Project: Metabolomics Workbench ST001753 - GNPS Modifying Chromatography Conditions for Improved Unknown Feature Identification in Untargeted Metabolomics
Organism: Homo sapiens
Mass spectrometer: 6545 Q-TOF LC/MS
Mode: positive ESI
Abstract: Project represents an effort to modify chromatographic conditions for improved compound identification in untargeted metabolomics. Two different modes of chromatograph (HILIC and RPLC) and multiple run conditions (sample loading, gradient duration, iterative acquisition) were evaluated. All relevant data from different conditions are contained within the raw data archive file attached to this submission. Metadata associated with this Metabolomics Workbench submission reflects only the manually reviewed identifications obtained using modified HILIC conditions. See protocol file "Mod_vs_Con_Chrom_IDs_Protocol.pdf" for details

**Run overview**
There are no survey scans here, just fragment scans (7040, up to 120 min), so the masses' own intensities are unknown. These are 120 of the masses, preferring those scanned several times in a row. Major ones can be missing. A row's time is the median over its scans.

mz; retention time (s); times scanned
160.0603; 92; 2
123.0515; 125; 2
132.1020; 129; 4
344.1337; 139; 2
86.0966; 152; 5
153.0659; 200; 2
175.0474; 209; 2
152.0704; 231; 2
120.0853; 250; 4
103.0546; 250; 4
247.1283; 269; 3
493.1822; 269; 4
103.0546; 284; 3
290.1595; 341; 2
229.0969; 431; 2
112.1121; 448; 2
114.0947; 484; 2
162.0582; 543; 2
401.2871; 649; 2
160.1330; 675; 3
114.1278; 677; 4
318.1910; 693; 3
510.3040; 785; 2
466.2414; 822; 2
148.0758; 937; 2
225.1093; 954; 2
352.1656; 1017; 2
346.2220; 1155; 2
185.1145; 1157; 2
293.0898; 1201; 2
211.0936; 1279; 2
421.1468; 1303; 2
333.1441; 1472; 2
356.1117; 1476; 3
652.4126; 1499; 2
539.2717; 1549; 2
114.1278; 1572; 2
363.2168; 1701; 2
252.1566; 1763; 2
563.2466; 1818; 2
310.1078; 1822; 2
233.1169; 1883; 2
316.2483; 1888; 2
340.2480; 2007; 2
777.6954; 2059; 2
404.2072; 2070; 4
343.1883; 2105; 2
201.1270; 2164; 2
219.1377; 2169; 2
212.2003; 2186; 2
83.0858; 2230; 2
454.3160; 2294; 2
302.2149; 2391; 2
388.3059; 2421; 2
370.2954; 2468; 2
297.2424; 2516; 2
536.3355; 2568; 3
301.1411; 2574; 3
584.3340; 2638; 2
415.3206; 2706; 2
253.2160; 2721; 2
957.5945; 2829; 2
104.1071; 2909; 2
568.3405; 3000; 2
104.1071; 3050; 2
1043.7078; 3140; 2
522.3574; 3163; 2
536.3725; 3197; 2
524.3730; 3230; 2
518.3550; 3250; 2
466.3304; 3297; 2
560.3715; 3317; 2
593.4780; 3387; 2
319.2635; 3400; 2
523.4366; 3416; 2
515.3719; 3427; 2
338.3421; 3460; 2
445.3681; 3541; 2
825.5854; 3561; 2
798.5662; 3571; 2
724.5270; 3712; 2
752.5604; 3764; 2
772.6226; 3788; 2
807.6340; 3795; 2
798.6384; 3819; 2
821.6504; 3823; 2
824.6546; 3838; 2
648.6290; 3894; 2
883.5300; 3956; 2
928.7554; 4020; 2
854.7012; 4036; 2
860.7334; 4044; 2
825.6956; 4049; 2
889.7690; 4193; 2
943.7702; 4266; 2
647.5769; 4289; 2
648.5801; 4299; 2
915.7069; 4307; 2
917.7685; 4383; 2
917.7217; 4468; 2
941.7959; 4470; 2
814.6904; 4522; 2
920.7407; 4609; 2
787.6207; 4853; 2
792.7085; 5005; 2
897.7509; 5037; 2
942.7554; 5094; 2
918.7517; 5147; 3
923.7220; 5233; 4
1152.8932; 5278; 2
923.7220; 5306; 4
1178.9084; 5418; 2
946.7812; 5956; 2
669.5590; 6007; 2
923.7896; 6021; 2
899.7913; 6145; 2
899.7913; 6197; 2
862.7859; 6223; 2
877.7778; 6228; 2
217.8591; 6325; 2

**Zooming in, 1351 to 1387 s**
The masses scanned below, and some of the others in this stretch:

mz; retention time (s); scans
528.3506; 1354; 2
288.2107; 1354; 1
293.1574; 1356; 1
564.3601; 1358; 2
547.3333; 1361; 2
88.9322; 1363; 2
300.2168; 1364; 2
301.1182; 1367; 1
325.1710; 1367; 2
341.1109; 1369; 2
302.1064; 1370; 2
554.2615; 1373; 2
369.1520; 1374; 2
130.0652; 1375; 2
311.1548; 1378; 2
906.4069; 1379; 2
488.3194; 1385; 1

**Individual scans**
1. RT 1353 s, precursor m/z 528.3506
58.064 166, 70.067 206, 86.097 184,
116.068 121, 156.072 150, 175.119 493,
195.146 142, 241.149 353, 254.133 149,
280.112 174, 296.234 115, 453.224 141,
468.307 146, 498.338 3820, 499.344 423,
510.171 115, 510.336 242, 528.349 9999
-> Formula only (level 4): C24H45N7O6, [M+H]+.
Annotated peaks: 86.097 C5H12N+; 175.119 C6H15N4O2+; 241.149 C7H21N4O5+; 498.338 C23H44N7O5+ (CH2O lost); 528.349 C24H46N7O6+ precursor

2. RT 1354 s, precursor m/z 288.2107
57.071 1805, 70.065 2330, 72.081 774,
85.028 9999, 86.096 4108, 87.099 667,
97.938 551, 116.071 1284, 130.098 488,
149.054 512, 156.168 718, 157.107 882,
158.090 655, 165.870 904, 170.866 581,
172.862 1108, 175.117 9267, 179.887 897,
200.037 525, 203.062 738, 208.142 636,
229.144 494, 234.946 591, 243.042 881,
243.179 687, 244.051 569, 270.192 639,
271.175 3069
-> By mass alone: 86.096 C5H12N+, 85.028 C4H5O2+, 72.081 C4H10N+, 70.065 C4H8N+. Formula: undetermined. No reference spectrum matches.

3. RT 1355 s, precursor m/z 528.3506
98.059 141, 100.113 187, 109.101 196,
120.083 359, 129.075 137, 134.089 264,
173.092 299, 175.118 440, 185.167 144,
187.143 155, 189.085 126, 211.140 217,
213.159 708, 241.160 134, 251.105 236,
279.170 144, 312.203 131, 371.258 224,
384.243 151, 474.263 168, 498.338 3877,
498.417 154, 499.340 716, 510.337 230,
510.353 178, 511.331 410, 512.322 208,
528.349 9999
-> Neutral losses: CH2O to 498.338. By mass alone: 173.092 C7H13N2O3+, 109.101 C8H13+. Formula: undetermined. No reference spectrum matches.

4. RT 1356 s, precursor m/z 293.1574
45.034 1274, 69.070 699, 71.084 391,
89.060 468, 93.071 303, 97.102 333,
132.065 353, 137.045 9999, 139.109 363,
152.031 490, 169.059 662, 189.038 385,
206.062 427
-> By mass alone: 69.070 C5H9+. Formula: undetermined. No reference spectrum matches.

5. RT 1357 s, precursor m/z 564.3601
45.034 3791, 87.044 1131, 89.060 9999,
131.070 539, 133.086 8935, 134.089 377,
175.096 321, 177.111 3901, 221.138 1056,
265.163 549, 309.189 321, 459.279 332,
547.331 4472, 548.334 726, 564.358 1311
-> Tentative: dodecaethylene glycol (C24H50O13, [M+NH4]+), OCCOCCOCCOCCOCCOCCOCCOCCOCCOCCOCCOCCO, or a close isomer. Class: Organic oxygen compounds / Organooxygen compounds.
Annotated peaks: 87.044 C4H7O2+; 89.060 C4H9O2+; 131.070 C6H11O3+; 133.086 C6H13O3+; 175.096 C8H15O4+; 177.111 C8H17O4+; 221.138 C10H21O5+; 265.163 C12H25O6+; 309.189 C14H29O7+; 547.331 C24H51O13+ (NH3 lost); 564.358 C24H54NO13+ precursor

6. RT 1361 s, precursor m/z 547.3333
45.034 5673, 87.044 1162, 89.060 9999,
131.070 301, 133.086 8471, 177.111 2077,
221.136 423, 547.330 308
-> Comes out with scan 5, and the two masses fit one molecule, C24H50O13, as [M+NH4]+ there and [M+H]+ here. [M+H]+ of C24H50O13, probably dodecaethylene glycol, OCCOCCOCCOCCOCCOCCOCCOCCOCCOCCOCCOCCO. (p = 0.81). Likely class: Organooxygen compounds.
Annotated peaks: 45.034 C2H5O+; 87.044 C4H7O2+; 89.060 C4H9O2+; 133.086 C6H13O3+; 177.111 C8H17O4+; 547.330 C24H51O13+ precursor
Ranked candidates for C24H50O13 [M+H]+: dodecaethylene glycol, OCCOCCOCCOCCOCCOCCOCCOCCOCCOCCOCCOCCO, p=0.81; something else, p=0.19

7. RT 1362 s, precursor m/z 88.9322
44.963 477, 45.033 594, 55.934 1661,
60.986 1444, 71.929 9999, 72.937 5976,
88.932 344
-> Likely inorganic or metal-containing ion. (p = 0.80)

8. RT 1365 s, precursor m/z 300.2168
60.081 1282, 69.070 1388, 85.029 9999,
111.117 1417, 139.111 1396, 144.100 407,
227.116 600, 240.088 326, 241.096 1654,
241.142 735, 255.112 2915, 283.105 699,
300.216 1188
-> Lipid: CAR 9:1 (C16H29NO4, [M+H]+).
Annotated peaks: 60.081 C3H10N+; 69.070 C5H9+; 85.029 C4H5O2+; 111.117 C8H15+ (C8H15NO4 lost); 139.111 C9H15O+ (C7H15NO3 lost); 241.142 C13H21O4+ (C3H9N lost); 300.216 C16H30NO4+ precursor

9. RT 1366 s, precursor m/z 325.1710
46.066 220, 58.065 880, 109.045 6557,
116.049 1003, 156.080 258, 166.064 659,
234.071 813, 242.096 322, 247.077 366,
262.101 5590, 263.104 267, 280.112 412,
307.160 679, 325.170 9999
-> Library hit: Citalopram; C20H21FN2O; [M+H]+; C1(CCCN(C)C)(c2ccc(F)cc2)OCc2cc(C#N)ccc21. Stereochemistry is not determined. Compound class: Benzenoids / Benzene and substituted derivatives.
Annotated peaks: 58.065 C3H8N+ dimethyliminium; 109.045 C7H6F+ fluorobenzyl; 156.080 C11H10N+ (C9H12FNO lost); 166.064 C12H8N+ (C8H14FNO lost); 262.101 C18H13FN+; 280.112 C18H15FNO+ (C2H7N lost); 307.160 C20H20FN2+ (H2O lost); 325.170 C20H22FN2O+ precursor

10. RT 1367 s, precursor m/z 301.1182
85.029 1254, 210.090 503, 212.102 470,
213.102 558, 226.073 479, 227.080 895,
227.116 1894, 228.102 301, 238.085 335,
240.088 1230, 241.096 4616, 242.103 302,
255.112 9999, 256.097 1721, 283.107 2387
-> Likely formula C16H16N2O4 ([M+H]+, ion C16H17N2O4+). (p = 0.86).
Annotated peaks: 85.029 C4H5O2+; 210.090 C14H12NO+ (C2H5NO3 lost); 213.102 C13H13N2O+ (C3H4O3 lost); 227.080 C13H11N2O2+ (C3H6O2 lost); 227.116 C14H15N2O+ (C2H2O3 lost); 240.088 C14H12N2O2+•; 241.096 C14H13N2O2+ (C2H4O2 lost); 255.112 C15H15N2O2+ (CH2O2 lost); 256.097 C15H14NO3+ (CH3NO lost); 283.107 C16H15N2O3+ (H2O lost)

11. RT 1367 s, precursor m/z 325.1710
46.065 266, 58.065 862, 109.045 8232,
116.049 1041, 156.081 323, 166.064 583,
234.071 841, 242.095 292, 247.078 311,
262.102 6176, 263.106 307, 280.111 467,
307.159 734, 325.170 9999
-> Putatively Citalopram (C20H21FN2O, [M+H]+): CN(C)CCCC1(c2ccc(F)cc2)OCc2cc(C#N)ccc21. (Benzene and substituted derivatives).
Annotated peaks: 58.065 C3H8N+ dimethyliminium; 109.045 C7H6F+ fluorobenzyl; 116.049 C8H6N+; 166.064 C12H8N+ (C8H14FNO lost); 262.102 C18H13FN+; 307.159 C20H20FN2+ (H2O lost); 325.170 C20H22FN2O+ precursor

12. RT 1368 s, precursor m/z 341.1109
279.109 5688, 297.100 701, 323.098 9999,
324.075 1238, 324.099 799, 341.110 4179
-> Best ion formula, uncertain: C16H18N2NaO5+. (p = 0.66).
Annotated peaks: 279.109 C15H16N2NaO2+ (CH2O3 lost); 323.098 C16H16N2NaO4+ (H2O lost); 341.110 C16H18N2NaO5+ precursor

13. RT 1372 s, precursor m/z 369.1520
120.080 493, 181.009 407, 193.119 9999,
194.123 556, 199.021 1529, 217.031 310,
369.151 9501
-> Likely formula C16H26O8 ([M+Na]+, ion C16H26NaO8+). (p = 0.93).
Annotated peaks: 193.119 C10H18NaO2+ (C6H8O6 lost); 199.021 C6H8NaO6+ (C10H18O2 lost); 369.151 C16H26NaO8+ precursor

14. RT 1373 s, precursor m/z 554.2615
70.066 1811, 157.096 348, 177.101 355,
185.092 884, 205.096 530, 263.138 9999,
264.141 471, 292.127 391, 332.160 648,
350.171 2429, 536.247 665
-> [M+H]+ of C28H35N5O7; probably NCC(=O)NC(Cc1ccccc1)C(=O)NC(CO)C(=O)N1CCCC1C(=O)NC(Cc1ccccc1)C(=O)O or a near isomer. (p = 0.77). Likely class: Polypeptides.
Annotated peaks: 70.066 C4H8N+; 185.092 C8H13N2O3+; 263.138 C14H19N2O3+; 332.160 C17H22N3O4+; 350.171 C17H24N3O5+; 536.247 C28H34N5O6+ (H2O lost)

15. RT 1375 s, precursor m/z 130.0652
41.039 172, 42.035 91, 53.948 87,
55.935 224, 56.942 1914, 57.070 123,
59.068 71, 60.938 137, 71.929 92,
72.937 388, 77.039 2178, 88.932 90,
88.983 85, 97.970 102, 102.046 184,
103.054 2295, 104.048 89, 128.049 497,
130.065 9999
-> Ion formula C9H8N+; adduct and structure open. (p = 1.00).
Annotated peaks: 41.039 C3H5+ (C6H3N lost); 77.039 C6H5+ (C3H3N lost); 103.054 C8H7+ (HCN lost); 130.065 C9H8N+ precursor

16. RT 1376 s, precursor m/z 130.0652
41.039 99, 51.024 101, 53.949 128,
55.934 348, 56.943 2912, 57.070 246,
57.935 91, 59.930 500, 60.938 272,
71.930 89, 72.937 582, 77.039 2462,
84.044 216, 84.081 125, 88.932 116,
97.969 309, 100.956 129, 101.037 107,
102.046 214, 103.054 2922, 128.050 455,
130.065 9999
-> Ion formula C9H8N+; adduct and structure open. (p = 1.00).
Annotated peaks: 77.039 C6H5+ (C3H3N lost); 103.054 C8H7+ (HCN lost); 130.065 C9H8N+ precursor

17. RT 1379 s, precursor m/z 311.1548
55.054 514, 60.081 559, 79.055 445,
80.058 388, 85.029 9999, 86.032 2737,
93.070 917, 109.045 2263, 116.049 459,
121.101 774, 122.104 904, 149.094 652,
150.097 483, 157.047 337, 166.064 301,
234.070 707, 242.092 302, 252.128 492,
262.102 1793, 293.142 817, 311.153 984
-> By mass alone: 121.101 C9H13+, 93.070 C7H9+, 85.029 C4H5O2+, 60.081 C3H10N+, 55.054 C4H7+. Formula: undetermined. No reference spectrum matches.

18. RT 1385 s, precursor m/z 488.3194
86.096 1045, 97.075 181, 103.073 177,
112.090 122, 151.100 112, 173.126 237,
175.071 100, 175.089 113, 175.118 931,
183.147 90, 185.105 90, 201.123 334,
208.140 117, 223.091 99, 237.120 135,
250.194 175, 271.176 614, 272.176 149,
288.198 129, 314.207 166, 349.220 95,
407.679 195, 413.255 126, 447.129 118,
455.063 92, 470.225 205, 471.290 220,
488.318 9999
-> Ion formula C21H42N7O6+; adduct and structure open. (p = 0.96). Likely class: Polypeptides.
Annotated peaks: 86.096 C5H12N+; 97.075 C5H9N2+; 175.071 C6H11N2O4+; 175.118 C6H15N4O2+; 201.123 C9H17N2O3+; 208.140 C6H18N5O3+; 237.120 C7H17N4O5+; 271.176 C12H23N4O3+; 314.207 C15H28N3O4+ (C6H14N4O2 lost); 471.290 C21H39N6O6+ (NH3 lost); 488.318 C21H42N7O6+ precursor

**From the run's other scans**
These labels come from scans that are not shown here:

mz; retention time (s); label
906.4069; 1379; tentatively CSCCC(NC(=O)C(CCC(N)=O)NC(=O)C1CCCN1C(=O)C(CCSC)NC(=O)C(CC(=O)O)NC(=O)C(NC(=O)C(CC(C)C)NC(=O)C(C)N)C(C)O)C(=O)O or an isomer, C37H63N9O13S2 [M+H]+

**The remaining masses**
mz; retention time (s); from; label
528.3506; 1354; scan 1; probably C24H45N7O6 [M+H]+
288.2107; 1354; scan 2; unknown
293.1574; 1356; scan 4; unknown
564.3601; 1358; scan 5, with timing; probably [M+NH4]+ of the molecule that gives 547.3333 (likely dodecaethylene glycol), usually a lab contaminant
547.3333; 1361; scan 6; likely dodecaethylene glycol, C24H50O13 [M+H]+, usually a lab contaminant
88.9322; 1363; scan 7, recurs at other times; probably an inorganic or metal-containing ion (perhaps background, or a peak's tail)
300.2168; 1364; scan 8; CAR 9:1, C16H29NO4 [M+H]+
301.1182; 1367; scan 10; probably C16H16N2O4 [M+H]+
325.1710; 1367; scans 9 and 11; putatively Citalopram, C20H21FN2O [M+H]+
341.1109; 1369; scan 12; tentatively C16H18N2NaO5+
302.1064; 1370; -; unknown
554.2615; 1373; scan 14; likely NCC(=O)NC(Cc1ccccc1)C(=O)NC(CO)C(=O)N1CCCC1C(=O)NC(Cc1ccccc1)C(=O)O or an isomer, C28H35N5O7 [M+H]+
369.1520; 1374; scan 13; probably C16H26O8 [M+Na]+
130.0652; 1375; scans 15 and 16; C9H8N+
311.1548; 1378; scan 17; unknown
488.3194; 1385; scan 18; C21H42N7O6+

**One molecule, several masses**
- At 1361 s, 2 masses probably come from one molecule, likely dodecaethylene glycol (C24H50O13), usually a lab contaminant: 547.3333 [M+H]+ and 564.3601 [M+NH4]+.